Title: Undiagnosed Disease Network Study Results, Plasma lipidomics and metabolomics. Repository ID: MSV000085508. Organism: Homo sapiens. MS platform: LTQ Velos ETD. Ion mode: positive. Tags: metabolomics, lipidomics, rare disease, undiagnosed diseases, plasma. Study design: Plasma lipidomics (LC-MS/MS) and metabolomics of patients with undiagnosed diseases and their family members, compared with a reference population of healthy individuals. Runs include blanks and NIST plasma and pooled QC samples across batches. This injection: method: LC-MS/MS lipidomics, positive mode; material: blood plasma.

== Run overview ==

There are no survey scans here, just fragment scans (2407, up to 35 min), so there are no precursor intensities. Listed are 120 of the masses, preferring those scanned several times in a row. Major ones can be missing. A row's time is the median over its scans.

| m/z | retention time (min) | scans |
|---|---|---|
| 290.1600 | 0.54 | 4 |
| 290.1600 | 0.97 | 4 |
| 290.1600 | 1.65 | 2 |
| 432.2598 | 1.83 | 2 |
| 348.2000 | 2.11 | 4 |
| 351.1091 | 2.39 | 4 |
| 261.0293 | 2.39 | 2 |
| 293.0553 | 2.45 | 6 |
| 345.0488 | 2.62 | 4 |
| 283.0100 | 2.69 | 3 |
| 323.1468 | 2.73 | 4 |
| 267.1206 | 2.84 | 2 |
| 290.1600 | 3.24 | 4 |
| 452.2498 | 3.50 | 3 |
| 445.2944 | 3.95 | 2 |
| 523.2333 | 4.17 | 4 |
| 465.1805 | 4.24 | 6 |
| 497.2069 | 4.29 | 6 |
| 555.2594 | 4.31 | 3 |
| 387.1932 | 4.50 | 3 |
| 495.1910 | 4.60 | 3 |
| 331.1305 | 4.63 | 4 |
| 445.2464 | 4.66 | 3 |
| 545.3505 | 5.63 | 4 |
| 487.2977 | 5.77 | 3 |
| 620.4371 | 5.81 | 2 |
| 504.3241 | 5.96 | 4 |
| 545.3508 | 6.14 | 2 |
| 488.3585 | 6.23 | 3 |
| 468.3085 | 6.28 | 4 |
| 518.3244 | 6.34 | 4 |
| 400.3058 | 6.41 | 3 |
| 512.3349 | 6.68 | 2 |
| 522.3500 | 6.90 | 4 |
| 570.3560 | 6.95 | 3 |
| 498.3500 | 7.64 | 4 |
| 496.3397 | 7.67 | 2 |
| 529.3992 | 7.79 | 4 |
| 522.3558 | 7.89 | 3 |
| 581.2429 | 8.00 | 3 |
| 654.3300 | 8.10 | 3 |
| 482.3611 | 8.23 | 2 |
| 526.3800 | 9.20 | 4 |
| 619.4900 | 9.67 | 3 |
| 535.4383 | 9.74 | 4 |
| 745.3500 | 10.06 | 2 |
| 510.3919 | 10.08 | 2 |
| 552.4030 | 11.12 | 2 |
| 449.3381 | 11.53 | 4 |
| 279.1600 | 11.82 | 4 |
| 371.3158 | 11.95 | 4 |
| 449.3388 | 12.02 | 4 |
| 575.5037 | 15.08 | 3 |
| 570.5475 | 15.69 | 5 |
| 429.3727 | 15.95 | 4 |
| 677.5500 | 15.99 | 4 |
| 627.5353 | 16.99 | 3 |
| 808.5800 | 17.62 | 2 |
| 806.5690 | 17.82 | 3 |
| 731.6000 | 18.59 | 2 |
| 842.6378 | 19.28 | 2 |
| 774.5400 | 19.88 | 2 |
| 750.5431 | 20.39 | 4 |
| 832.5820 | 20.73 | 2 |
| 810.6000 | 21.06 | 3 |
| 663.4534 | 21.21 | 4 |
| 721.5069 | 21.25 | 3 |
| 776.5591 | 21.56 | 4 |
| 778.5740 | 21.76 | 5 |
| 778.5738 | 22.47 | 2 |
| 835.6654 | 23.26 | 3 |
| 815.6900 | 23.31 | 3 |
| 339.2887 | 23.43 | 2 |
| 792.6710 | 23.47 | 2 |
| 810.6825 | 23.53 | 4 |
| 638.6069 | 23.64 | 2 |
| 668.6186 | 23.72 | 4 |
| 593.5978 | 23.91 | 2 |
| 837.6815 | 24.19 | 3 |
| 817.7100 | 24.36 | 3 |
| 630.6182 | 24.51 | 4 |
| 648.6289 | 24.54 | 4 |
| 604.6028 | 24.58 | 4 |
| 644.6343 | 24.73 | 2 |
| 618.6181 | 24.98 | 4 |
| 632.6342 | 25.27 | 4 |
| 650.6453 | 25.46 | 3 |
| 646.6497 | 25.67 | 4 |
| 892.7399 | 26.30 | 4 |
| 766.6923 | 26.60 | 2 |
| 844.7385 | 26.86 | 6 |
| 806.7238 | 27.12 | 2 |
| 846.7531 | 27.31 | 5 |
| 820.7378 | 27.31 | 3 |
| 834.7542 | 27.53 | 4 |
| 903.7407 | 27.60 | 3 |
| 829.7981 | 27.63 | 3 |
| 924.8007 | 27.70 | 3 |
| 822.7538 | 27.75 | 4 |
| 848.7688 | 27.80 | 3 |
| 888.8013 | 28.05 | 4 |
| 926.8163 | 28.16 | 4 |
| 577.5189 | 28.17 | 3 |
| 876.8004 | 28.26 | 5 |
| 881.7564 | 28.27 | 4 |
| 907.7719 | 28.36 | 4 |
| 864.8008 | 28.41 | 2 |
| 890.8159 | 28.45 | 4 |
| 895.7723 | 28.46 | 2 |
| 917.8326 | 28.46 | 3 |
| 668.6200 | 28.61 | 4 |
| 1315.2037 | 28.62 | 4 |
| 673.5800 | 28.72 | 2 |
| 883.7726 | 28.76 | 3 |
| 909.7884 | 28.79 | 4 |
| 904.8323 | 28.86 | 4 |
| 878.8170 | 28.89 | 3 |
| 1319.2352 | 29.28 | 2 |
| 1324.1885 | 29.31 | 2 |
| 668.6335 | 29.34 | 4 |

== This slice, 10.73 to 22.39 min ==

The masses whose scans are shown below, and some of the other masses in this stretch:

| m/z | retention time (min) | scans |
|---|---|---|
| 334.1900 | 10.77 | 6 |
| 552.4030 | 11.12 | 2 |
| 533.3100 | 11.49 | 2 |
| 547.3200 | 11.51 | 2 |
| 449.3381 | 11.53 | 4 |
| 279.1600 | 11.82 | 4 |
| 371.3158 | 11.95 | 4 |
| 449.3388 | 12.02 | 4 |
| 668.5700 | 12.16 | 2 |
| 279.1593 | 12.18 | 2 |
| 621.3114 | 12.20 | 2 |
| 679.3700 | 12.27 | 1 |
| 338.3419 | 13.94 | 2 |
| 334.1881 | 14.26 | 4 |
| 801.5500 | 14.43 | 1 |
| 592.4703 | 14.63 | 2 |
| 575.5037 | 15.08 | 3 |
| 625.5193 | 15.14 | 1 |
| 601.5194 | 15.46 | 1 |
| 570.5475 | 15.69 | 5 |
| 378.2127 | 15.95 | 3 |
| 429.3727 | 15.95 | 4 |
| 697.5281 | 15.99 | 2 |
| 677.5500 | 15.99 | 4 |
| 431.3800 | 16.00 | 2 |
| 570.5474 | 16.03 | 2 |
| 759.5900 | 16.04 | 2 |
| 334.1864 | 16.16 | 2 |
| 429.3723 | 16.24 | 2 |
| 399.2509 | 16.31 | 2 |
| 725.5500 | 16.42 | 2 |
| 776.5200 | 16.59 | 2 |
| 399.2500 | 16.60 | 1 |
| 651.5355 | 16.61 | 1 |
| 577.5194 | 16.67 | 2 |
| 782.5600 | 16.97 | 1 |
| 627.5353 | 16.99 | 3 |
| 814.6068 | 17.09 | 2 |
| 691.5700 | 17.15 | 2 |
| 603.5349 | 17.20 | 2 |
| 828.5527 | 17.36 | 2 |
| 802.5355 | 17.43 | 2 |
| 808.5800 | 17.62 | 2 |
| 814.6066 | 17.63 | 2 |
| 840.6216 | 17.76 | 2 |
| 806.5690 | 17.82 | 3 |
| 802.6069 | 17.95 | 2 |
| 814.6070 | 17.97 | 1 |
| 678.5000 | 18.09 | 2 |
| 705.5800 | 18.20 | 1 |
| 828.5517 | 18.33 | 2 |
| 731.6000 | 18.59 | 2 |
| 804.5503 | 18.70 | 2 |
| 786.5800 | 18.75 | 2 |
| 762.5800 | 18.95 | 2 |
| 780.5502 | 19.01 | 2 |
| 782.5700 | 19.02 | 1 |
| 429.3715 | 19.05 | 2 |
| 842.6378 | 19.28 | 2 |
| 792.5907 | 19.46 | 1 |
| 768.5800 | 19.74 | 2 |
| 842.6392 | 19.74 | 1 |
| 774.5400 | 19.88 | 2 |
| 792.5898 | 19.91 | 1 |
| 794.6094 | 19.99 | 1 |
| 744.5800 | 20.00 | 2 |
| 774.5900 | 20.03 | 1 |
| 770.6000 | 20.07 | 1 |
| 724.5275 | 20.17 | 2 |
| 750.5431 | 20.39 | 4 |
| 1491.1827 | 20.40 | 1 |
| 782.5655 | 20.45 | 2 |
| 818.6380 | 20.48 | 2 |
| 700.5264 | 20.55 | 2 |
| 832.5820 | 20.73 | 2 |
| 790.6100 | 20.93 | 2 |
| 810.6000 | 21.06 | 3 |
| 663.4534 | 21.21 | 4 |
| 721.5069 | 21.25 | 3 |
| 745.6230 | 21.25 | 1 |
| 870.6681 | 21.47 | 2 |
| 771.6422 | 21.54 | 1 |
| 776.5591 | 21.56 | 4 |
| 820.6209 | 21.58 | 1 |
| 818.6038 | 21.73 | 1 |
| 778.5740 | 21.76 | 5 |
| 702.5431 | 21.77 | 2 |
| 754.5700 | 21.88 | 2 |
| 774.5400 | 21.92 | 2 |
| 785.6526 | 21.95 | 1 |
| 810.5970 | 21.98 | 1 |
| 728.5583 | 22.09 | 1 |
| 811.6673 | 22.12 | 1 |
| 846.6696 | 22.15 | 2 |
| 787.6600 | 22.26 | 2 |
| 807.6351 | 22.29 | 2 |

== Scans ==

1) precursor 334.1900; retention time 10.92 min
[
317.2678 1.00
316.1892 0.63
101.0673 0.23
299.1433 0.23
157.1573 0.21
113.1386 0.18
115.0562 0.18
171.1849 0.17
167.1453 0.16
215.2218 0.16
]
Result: Small ions: 171.1849 C10H23N2+.

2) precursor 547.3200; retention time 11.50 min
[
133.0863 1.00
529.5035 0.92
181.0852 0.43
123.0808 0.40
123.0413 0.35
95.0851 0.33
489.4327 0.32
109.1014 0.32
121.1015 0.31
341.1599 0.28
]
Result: Small ions: 133.0863 C6H13O3+, 123.0808 C8H11O+, 121.1015 C9H13+, 109.1014 C8H13+, 95.0851 C7H11+. Often a marker: 133.0863 (polyethylene glycol unit); isomers are possible.

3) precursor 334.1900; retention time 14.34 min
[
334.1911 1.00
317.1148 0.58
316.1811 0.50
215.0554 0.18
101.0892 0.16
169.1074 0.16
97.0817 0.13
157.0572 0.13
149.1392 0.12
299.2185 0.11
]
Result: Precursor loses H2O to 316.1811. Small ions: 149.1392 C5H17N4O+.

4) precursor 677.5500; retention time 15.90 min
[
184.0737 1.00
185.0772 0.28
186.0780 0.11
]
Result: Reads as inorganic or metal-containing ion. A better scan would help confirm this. (p = 0.78)

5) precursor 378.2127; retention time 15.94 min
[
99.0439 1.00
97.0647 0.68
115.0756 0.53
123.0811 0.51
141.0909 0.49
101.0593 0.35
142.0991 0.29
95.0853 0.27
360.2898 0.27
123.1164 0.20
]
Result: Tentative composition C17H32NO8+. The call may need more than this one scan. (p = 0.66).
Annotated peaks:
- m/z 95.0853 C7H11+
- m/z 97.0647 C6H9O+
- m/z 99.0439 C5H7O2+
- m/z 101.0593 C5H9O2+
- m/z 115.0756 C6H11O2+
- m/z 123.0811 C8H11O+
- m/z 123.1164 C9H15+
- m/z 141.0909 C8H13O2+

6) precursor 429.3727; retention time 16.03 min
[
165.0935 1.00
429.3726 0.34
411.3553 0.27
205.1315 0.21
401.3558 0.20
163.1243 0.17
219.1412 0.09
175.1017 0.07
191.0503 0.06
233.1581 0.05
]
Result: Composition C29H49O2+; not identified further. A better scan would help confirm this. Much of the strong signal is not assigned to this ion.

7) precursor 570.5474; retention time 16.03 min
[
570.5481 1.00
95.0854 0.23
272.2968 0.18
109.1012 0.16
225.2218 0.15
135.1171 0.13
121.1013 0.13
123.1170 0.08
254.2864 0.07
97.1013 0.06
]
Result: Small ions: 135.1171 C10H15+, 123.1170 C9H15+, 121.1013 C9H13+, 109.1012 C8H13+, 97.1013 C7H13+, 95.0854 C7H11+.

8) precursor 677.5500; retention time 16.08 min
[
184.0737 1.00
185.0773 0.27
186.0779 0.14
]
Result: Reads as inorganic or metal-containing ion. A better scan would help confirm this. (p = 0.78)

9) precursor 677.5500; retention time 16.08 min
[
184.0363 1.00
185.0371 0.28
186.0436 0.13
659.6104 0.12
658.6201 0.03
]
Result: Reads as inorganic or metal-containing ion. A better scan would help confirm this. (p = 0.78)

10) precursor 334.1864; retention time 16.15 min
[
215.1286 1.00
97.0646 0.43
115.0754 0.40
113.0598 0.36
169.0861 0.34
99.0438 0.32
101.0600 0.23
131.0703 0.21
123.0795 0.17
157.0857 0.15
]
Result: Tentative composition C15H28NO7+. The call may need more than this one scan. (p = 0.81).
Annotated peaks:
- m/z 97.0646 C6H9O+
- m/z 99.0438 C5H7O2+
- m/z 101.0600 C5H9O2+
- m/z 113.0598 C6H9O2+
- m/z 115.0754 C6H11O2+
- m/z 131.0703 C6H11O3+
- m/z 157.0857 C8H13O3+
- m/z 169.0861 C9H13O3+
- m/z 215.1286 C11H19O4+

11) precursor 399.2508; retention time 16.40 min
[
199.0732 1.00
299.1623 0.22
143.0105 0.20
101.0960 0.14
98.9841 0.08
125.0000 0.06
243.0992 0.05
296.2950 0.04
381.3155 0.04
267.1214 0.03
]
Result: [M+H]+ of C18H39O7P. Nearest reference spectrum Tri(butoxyethyl)phosphate, CCCCOCCOP(=O)(OCCOCCCC)OCCOCCCC; the fit is partial, so an isomer is as likely. Belongs to Organic acids and derivatives / Organic phosphoric acids and derivatives.
Annotated peaks:
- m/z 98.9841 H4O4P+
- m/z 101.0960 C6H13O+
- m/z 125.0000 C2H6O4P+
- m/z 143.0105 C2H8O5P+
- m/z 199.0732 C6H16O5P+
- m/z 243.0992 C8H20O6P+
- m/z 299.1623 C12H28O6P+

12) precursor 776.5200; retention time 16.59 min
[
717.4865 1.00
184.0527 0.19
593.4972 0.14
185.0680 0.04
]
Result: Probably PC 36:7, C44H74NO8P, as [M+H]+. (p = 0.73).
Annotated peaks:
- m/z 717.4865 C42H70O7P+ (loss of C2H5NO)

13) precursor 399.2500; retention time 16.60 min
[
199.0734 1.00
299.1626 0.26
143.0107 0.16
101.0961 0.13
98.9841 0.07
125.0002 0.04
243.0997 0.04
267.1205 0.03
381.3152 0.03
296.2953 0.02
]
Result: [M+H]+ of C18H39O7P. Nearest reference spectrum Tri(butoxyethyl)phosphate, CCCCOCCOP(=O)(OCCOCCCC)OCCOCCCC; the fit is partial, so an isomer is as likely. (Organic acids and derivatives / Organic phosphoric acids and derivatives).
Annotated peaks:
- m/z 98.9841 H4O4P+
- m/z 101.0961 C6H13O+
- m/z 125.0002 C2H6O4P+
- m/z 143.0107 C2H8O5P+
- m/z 199.0734 C6H16O5P+
- m/z 243.0997 C8H20O6P+
- m/z 299.1626 C12H28O6P+

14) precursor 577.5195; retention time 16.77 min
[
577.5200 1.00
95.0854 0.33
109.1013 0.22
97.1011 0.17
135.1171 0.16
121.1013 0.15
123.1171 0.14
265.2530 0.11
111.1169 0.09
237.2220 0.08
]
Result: Composition C37H69O4+; not identified further. (p = 1.00). Class: Glycerolipids.
Annotated peaks:
- m/z 95.0854 C7H11+
- m/z 97.1011 C7H13+
- m/z 109.1013 C8H13+
- m/z 111.1169 C8H15+
- m/z 121.1013 C9H13+
- m/z 123.1171 C9H15+
- m/z 135.1171 C10H15+
- m/z 237.2220 C16H29O+
- m/z 265.2530 C18H33O+
- m/z 577.5200 C37H69O4+ (precursor)

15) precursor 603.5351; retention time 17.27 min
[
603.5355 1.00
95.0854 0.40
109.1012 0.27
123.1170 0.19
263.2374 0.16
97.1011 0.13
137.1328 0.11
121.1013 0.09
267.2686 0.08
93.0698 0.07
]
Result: Ion C39H71O4+, likely [M+H-H2O]+ of C39H72O5; structure open. (p = 0.92). Class: Glycerolipids.
Annotated peaks:
- m/z 93.0698 C7H9+
- m/z 95.0854 C7H11+
- m/z 97.1011 C7H13+
- m/z 109.1012 C8H13+
- m/z 121.1013 C9H13+
- m/z 123.1170 C9H15+
- m/z 137.1328 C10H17+
- m/z 263.2374 C18H31O+
- m/z 267.2686 C18H35O+
- m/z 603.5355 C39H71O4+ (precursor)

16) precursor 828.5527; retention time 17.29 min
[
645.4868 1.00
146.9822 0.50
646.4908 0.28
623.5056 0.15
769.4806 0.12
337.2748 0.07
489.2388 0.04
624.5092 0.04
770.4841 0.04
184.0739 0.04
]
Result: Ion C46H80NNaO8P+, likely [M+Na]+ of C46H80NO8P; structure open. (p = 0.98). Class: Glycerophospholipids.
Annotated peaks:
- m/z 146.9822 C2H5NaO4P+
- m/z 337.2748 C21H37O3+
- m/z 623.5056 C41H67O4+
- m/z 769.4806 C43H71NaO8P+ (loss of C3H9N)

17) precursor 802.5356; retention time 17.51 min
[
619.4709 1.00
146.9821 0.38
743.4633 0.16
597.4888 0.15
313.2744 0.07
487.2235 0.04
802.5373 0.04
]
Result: Ion C44H78NNaO8P+, likely [M+Na]+ of C44H78NO8P; structure open. (p = 0.99). Class: Glycerophospholipids.
Annotated peaks:
- m/z 146.9821 C2H5NaO4P+
- m/z 313.2744 C19H37O3+
- m/z 487.2235 C25H37NaO6P+
- m/z 743.4633 C41H69NaO8P+ (loss of C3H9N)
- m/z 802.5373 C44H78NNaO8P+ (precursor)

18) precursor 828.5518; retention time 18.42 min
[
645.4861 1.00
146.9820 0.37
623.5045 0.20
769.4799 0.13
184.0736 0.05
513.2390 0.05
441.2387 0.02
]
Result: Ion C46H80NNaO8P+, likely [M+Na]+ of C46H80NO8P; structure open. (p = 0.98). Class: Glycerophospholipids.
Annotated peaks:
- m/z 146.9820 C2H5NaO4P+
- m/z 513.2390 C27H39NaO6P+
- m/z 769.4799 C43H71NaO8P+ (loss of C3H9N)

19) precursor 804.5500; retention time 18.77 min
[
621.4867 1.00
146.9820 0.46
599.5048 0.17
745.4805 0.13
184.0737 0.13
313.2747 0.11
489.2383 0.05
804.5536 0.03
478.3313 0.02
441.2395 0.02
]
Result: Ion C44H80NNaO8P+, likely [M+Na]+ of C44H80NO8P; structure open. (p = 0.95). Class: Glycerophospholipids.
Annotated peaks:
- m/z 146.9820 C2H5NaO4P+
- m/z 313.2747 C19H37O3+
- m/z 489.2383 C25H39NaO6P+
- m/z 599.5048 C39H67O4+
- m/z 745.4805 C41H71NaO8P+ (loss of C3H9N)
- m/z 804.5536 C44H80NNaO8P+ (precursor)

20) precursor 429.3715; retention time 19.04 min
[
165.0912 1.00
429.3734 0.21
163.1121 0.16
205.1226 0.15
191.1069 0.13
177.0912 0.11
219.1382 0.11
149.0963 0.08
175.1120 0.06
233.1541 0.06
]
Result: Composition C29H49O2+; not identified further. (p = 0.99). Class: Prenol lipids.
Annotated peaks:
- m/z 149.0963 C10H13O+
- m/z 163.1121 C11H15O+
- m/z 165.0912 C10H13O2+
- m/z 175.1120 C12H15O+
- m/z 177.0912 C11H13O2+
- m/z 191.1069 C12H15O2+
- m/z 205.1226 C13H17O2+
- m/z 219.1382 C14H19O2+
- m/z 233.1541 C15H21O2+
- m/z 429.3734 C29H49O2+ (precursor)

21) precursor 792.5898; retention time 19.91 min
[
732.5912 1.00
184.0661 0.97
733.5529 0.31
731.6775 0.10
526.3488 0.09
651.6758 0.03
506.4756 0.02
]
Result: Tentative composition C46H83NO7P+. A better scan would help confirm this.

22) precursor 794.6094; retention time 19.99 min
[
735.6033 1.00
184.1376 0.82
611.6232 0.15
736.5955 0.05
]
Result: Tentatively the lipid PC 38:3 (C46H86NO8P, [M+H-H2O]+). A better scan would help confirm this. (p = 0.66).
Annotated peaks:
- m/z 735.6033 C45H84O5P+ (loss of CHNO2)

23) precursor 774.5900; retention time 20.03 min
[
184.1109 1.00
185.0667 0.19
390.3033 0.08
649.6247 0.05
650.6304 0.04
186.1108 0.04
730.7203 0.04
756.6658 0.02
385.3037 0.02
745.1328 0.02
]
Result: Tentative composition C46H80NO8+. A better scan would help confirm this.

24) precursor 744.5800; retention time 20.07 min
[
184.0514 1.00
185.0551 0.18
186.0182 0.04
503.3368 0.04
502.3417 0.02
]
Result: Tentatively the lipid PC O-34:3 (C42H80NO7P, [M+H]+). The selected precursor is its M+2 isotope peak. (p = 0.51)

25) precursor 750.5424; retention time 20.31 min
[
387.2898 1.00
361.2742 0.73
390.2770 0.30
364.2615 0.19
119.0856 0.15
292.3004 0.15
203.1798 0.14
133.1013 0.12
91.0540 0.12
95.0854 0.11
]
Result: Composition C43H77NO7P+; not identified further. (p = 1.00). Class: Glycerophospholipids.
Annotated peaks:
- m/z 91.0540 C7H7+
- m/z 95.0854 C7H11+
- m/z 119.0856 C9H11+
- m/z 133.1013 C10H13+
- m/z 203.1798 C15H23+
- m/z 292.3004 C20H38N+
- m/z 361.2742 C23H37O3+
- m/z 364.2615 C18H39NO4P+
- m/z 387.2898 C25H39O3+
- m/z 390.2770 C20H41NO4P+

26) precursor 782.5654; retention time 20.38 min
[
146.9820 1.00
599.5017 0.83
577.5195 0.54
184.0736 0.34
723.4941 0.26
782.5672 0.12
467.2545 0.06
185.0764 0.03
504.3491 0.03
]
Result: [M+Na]+ of PC 34:1, C42H82NO8P. (p = 0.97).
Annotated peaks:
- m/z 146.9820 C2H5NaO4P+
- m/z 467.2545 C23H41NaO6P+
- m/z 723.4941 C39H73NaO8P+ (loss of C3H9N)
- m/z 782.5672 C42H82NNaO8P+ (precursor)

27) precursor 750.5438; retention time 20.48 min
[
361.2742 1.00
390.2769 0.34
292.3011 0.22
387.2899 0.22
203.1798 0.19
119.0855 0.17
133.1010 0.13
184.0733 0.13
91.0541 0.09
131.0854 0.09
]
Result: Composition C43H77NO7P+; not identified further. (p = 1.00). Class: Glycerophospholipids.
Annotated peaks:
- m/z 91.0541 C7H7+
- m/z 119.0855 C9H11+
- m/z 131.0854 C10H11+
- m/z 133.1010 C10H13+
- m/z 184.0733 C5H15NO4P+
- m/z 203.1798 C15H23+
- m/z 292.3011 C20H38N+
- m/z 361.2742 C23H37O3+
- m/z 387.2899 C25H39O3+
- m/z 390.2769 C20H41NO4P+

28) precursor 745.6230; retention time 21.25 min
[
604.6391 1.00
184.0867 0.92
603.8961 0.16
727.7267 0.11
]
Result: Ion C42H86N2O6P+, likely [M+H]+ of C42H85N2O6P; structure open. A better scan would help confirm this. (p = 0.75).
Annotated peaks:
- m/z 604.6391 C41H82NO+

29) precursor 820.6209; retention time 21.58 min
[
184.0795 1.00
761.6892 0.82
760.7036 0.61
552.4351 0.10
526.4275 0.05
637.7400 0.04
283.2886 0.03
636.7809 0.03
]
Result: Tentative composition C48H87NO7P+. Much of the strong signal is not assigned to this ion.

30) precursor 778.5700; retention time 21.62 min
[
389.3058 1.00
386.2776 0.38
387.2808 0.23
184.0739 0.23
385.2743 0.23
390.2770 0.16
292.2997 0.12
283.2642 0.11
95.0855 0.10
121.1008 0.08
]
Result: Composition C45H81NO7P+; not identified further. (p = 0.96). Class: Glycerophospholipids.
Annotated peaks:
- m/z 95.0855 C7H11+
- m/z 121.1008 C9H13+
- m/z 184.0739 C5H15NO4P+
- m/z 283.2642 C18H35O2+
- m/z 292.2997 C20H38N+
- m/z 385.2743 C25H37O3+
- m/z 389.3058 C25H41O3+
- m/z 390.2770 C20H41NO4P+

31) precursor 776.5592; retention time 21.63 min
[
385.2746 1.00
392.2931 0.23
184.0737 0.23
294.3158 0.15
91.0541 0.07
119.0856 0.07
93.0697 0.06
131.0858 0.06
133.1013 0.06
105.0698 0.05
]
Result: Composition C45H79NO7P+; not identified further. (p = 1.00). Class: Glycerophospholipids.
Annotated peaks:
- m/z 91.0541 C7H7+
- m/z 93.0697 C7H9+
- m/z 105.0698 C8H9+
- m/z 119.0856 C9H11+
- m/z 131.0858 C10H11+
- m/z 133.1013 C10H13+
- m/z 184.0737 C5H15NO4P+
- m/z 294.3158 C20H40N+
- m/z 385.2746 C25H37O3+

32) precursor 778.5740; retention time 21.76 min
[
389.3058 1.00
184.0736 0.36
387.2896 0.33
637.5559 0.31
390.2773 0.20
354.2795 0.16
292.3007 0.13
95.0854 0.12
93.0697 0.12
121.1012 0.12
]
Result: Composition C45H81NO7P+; not identified further. (p = 1.00). Class: Glycerophospholipids.
Annotated peaks:
- m/z 93.0697 C7H9+
- m/z 95.0854 C7H11+
- m/z 121.1012 C9H13+
- m/z 184.0736 C5H15NO4P+
- m/z 292.3007 C20H38N+
- m/z 354.2795 C24H36NO+
- m/z 387.2896 C25H39O3+
- m/z 389.3058 C25H41O3+
- m/z 390.2773 C20H41NO4P+
- m/z 637.5559 C43H73O3+

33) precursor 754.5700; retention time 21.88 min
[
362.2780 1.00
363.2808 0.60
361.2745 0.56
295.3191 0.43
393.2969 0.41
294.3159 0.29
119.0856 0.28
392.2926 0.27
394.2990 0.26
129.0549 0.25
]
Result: Small ions: 129.0549 C6H9O3+, 119.0856 C9H11+.

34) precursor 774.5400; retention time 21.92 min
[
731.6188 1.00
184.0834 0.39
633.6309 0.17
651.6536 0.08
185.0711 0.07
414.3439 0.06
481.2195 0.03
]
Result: Tentative composition C45H77NO7P+. A better scan would help confirm this. Much of the strong signal is not assigned to this ion.

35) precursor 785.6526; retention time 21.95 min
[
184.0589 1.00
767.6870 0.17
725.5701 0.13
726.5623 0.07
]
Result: Composition C45H90N2O6P+; not identified further.

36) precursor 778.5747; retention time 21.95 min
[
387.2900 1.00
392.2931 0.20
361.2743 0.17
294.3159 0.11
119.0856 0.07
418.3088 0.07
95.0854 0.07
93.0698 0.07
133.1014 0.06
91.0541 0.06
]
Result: Composition C45H81NO7P+; not identified further. (p = 1.00). Class: Glycerophospholipids.
Annotated peaks:
- m/z 91.0541 C7H7+
- m/z 93.0698 C7H9+
- m/z 95.0854 C7H11+
- m/z 119.0856 C9H11+
- m/z 133.1014 C10H13+
- m/z 294.3159 C20H40N+
- m/z 361.2743 C23H37O3+
- m/z 387.2900 C25H39O3+

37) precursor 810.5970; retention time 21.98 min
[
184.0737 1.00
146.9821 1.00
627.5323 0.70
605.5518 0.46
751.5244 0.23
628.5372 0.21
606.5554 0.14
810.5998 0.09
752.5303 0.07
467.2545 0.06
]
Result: Composition C44H86NNaO8P+; not identified further. A better scan would help confirm this. (p = 0.92).
Annotated peaks:
- m/z 146.9821 C2H5NaO4P+
- m/z 467.2545 C23H41NaO6P+
- m/z 605.5518 C39H73O4+
- m/z 751.5244 C41H77NaO8P+ (loss of C3H9N)
- m/z 810.5998 C44H86NNaO8P+ (precursor)

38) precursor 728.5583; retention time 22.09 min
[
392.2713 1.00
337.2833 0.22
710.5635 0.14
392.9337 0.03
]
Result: Composition C41H79NO7P+; not identified further. (p = 0.95) Class: Glycerophospholipids. A better scan would help confirm this.

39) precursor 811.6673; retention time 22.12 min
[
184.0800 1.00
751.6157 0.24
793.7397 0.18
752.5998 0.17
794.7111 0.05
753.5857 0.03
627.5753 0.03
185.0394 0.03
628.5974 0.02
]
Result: Tentative composition C47H92N2O6P+. A better scan would help confirm this.

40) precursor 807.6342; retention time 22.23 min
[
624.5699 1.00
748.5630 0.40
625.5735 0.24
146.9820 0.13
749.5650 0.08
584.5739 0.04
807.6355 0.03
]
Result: [M+Na]+ of SM 40:2;O2, C45H89N2O6P. (p = 0.94).
Annotated peaks:
- m/z 146.9820 C2H5NaO4P+
- m/z 748.5630 C42H80NNaO6P+ (loss of C3H9N)
- m/z 807.6355 C45H89N2NaO6P+ (precursor)

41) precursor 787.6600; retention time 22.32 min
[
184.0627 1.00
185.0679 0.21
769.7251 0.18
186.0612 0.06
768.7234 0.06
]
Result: Tentatively the lipid SM 40:2;O2 (C45H89N2O6P, [M+H]+). The selected precursor is its M+2 isotope peak. (p = 0.57)

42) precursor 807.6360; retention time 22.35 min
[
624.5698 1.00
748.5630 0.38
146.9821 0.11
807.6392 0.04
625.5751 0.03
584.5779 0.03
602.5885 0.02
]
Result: Tentatively the lipid SM 40:2;O2 (C45H89N2O6P, [M+Na]+). (p = 0.51).
Annotated peaks:
- m/z 146.9821 C2H5NaO4P+
- m/z 748.5630 C42H80NNaO6P+ (loss of C3H9N)
- m/z 807.6392 C45H89N2NaO6P+ (precursor)

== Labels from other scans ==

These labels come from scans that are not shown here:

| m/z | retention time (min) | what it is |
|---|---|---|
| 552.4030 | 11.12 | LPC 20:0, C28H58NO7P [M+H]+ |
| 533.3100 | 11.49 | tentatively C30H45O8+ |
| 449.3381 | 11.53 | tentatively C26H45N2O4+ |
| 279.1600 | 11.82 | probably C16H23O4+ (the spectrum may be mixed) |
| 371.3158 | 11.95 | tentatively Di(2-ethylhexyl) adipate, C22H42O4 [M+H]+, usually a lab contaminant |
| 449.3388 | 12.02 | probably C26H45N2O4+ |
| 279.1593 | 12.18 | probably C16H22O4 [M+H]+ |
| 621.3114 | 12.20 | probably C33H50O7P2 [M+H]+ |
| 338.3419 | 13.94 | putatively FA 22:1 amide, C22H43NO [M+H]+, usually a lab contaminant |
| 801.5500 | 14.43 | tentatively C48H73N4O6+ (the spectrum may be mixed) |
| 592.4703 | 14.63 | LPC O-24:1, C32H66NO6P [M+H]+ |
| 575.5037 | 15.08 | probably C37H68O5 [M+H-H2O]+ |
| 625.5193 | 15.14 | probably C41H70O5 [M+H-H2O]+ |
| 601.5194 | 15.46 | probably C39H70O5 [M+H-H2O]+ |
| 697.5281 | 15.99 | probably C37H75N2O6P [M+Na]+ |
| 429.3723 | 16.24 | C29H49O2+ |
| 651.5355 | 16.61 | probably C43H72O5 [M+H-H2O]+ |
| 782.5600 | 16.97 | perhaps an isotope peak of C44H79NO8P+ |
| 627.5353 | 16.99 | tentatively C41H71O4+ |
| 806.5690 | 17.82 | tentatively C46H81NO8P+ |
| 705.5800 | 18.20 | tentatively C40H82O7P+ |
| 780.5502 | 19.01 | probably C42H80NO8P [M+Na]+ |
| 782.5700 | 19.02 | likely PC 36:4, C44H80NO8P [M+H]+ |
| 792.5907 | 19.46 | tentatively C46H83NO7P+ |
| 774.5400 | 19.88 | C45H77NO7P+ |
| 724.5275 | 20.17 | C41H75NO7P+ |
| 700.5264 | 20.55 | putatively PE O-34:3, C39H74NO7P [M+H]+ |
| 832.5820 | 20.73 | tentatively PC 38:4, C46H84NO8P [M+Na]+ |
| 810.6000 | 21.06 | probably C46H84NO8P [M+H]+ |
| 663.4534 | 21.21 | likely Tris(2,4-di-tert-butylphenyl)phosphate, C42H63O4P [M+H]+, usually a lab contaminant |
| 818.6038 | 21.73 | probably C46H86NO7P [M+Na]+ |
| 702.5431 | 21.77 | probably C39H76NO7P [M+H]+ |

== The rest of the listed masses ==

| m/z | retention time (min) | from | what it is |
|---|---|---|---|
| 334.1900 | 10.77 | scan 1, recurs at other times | unknown (perhaps background, or a peak's tail) |
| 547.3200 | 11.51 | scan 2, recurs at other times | unknown (perhaps background, or a peak's tail) |
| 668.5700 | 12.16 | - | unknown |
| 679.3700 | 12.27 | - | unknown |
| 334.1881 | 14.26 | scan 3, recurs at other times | unknown (perhaps background, or a peak's tail) |
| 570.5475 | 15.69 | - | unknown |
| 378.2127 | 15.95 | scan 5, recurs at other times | tentatively C17H32NO8+ (perhaps background, or a peak's tail) |
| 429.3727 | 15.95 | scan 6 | probably C29H49O2+ (the spectrum may be mixed) |
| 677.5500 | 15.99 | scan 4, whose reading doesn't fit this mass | unknown |
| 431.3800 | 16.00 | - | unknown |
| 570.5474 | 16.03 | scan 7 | unknown |
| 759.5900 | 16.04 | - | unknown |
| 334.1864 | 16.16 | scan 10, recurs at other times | tentatively C15H28NO7+ (perhaps background, or a peak's tail) |
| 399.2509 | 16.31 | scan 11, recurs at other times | tentatively Tri(butoxyethyl)phosphate or an isomer, C18H39O7P [M+H]+, usually a lab contaminant (perhaps background, or a peak's tail) |
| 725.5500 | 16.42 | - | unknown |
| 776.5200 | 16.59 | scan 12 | likely PC 36:7, C44H74NO8P [M+H]+ |
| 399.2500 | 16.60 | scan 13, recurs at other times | tentatively Tri(butoxyethyl)phosphate or an isomer, C18H39O7P [M+H]+, usually a lab contaminant (perhaps background, or a peak's tail) |
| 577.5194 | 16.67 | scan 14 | C37H69O4+ |
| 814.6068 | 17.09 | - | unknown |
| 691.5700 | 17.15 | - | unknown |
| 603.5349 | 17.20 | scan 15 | probably C39H72O5 [M+H-H2O]+ |
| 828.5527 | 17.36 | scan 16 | probably C46H80NO8P [M+Na]+ |
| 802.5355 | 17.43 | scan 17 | probably C44H78NO8P [M+Na]+ |
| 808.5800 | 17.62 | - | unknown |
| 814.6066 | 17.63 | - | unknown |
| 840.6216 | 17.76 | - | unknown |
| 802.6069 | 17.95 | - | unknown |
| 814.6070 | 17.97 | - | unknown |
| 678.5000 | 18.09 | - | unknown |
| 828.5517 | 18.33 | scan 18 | probably C46H80NO8P [M+Na]+ |
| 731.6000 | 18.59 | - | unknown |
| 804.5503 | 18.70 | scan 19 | probably C44H80NO8P [M+Na]+ |
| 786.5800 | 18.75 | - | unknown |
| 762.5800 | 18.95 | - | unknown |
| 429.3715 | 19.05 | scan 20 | C29H49O2+ |
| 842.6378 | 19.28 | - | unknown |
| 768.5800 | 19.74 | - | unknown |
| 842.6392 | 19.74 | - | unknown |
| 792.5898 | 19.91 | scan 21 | tentatively C46H83NO7P+ |
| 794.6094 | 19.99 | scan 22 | tentatively PC 38:3, C46H86NO8P [M+H-H2O]+ |
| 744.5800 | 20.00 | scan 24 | perhaps an isotope peak of C42H81NO7P+ |
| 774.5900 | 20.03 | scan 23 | tentatively C46H80NO8+ |
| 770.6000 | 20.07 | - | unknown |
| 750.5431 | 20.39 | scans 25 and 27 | C43H77NO7P+ |
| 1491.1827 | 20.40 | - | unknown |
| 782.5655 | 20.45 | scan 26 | PC 34:1, C42H82NO8P [M+Na]+ |
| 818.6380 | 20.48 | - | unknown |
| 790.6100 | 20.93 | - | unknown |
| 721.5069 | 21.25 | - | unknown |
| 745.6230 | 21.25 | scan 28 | probably C42H85N2O6P [M+H]+ |
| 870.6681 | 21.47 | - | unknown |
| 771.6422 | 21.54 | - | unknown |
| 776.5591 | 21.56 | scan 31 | C45H79NO7P+ |
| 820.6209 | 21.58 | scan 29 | tentatively C48H87NO7P+ (the spectrum may be mixed) |
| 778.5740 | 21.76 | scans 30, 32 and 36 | C45H81NO7P+ |
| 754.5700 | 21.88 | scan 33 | unknown |
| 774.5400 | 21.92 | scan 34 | tentatively C45H77NO7P+ (the spectrum may be mixed) |
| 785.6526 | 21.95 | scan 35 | probably C45H90N2O6P+ |
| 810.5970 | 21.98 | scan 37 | probably C44H86NNaO8P+ |
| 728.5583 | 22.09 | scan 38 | probably C41H79NO7P+ |
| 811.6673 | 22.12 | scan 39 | tentatively C47H92N2O6P+ |
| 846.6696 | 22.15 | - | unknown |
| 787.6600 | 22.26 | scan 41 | perhaps an isotope peak of C45H90N2O6P+ |
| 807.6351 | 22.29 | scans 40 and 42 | SM 40:2;O2, C45H89N2O6P [M+Na]+ |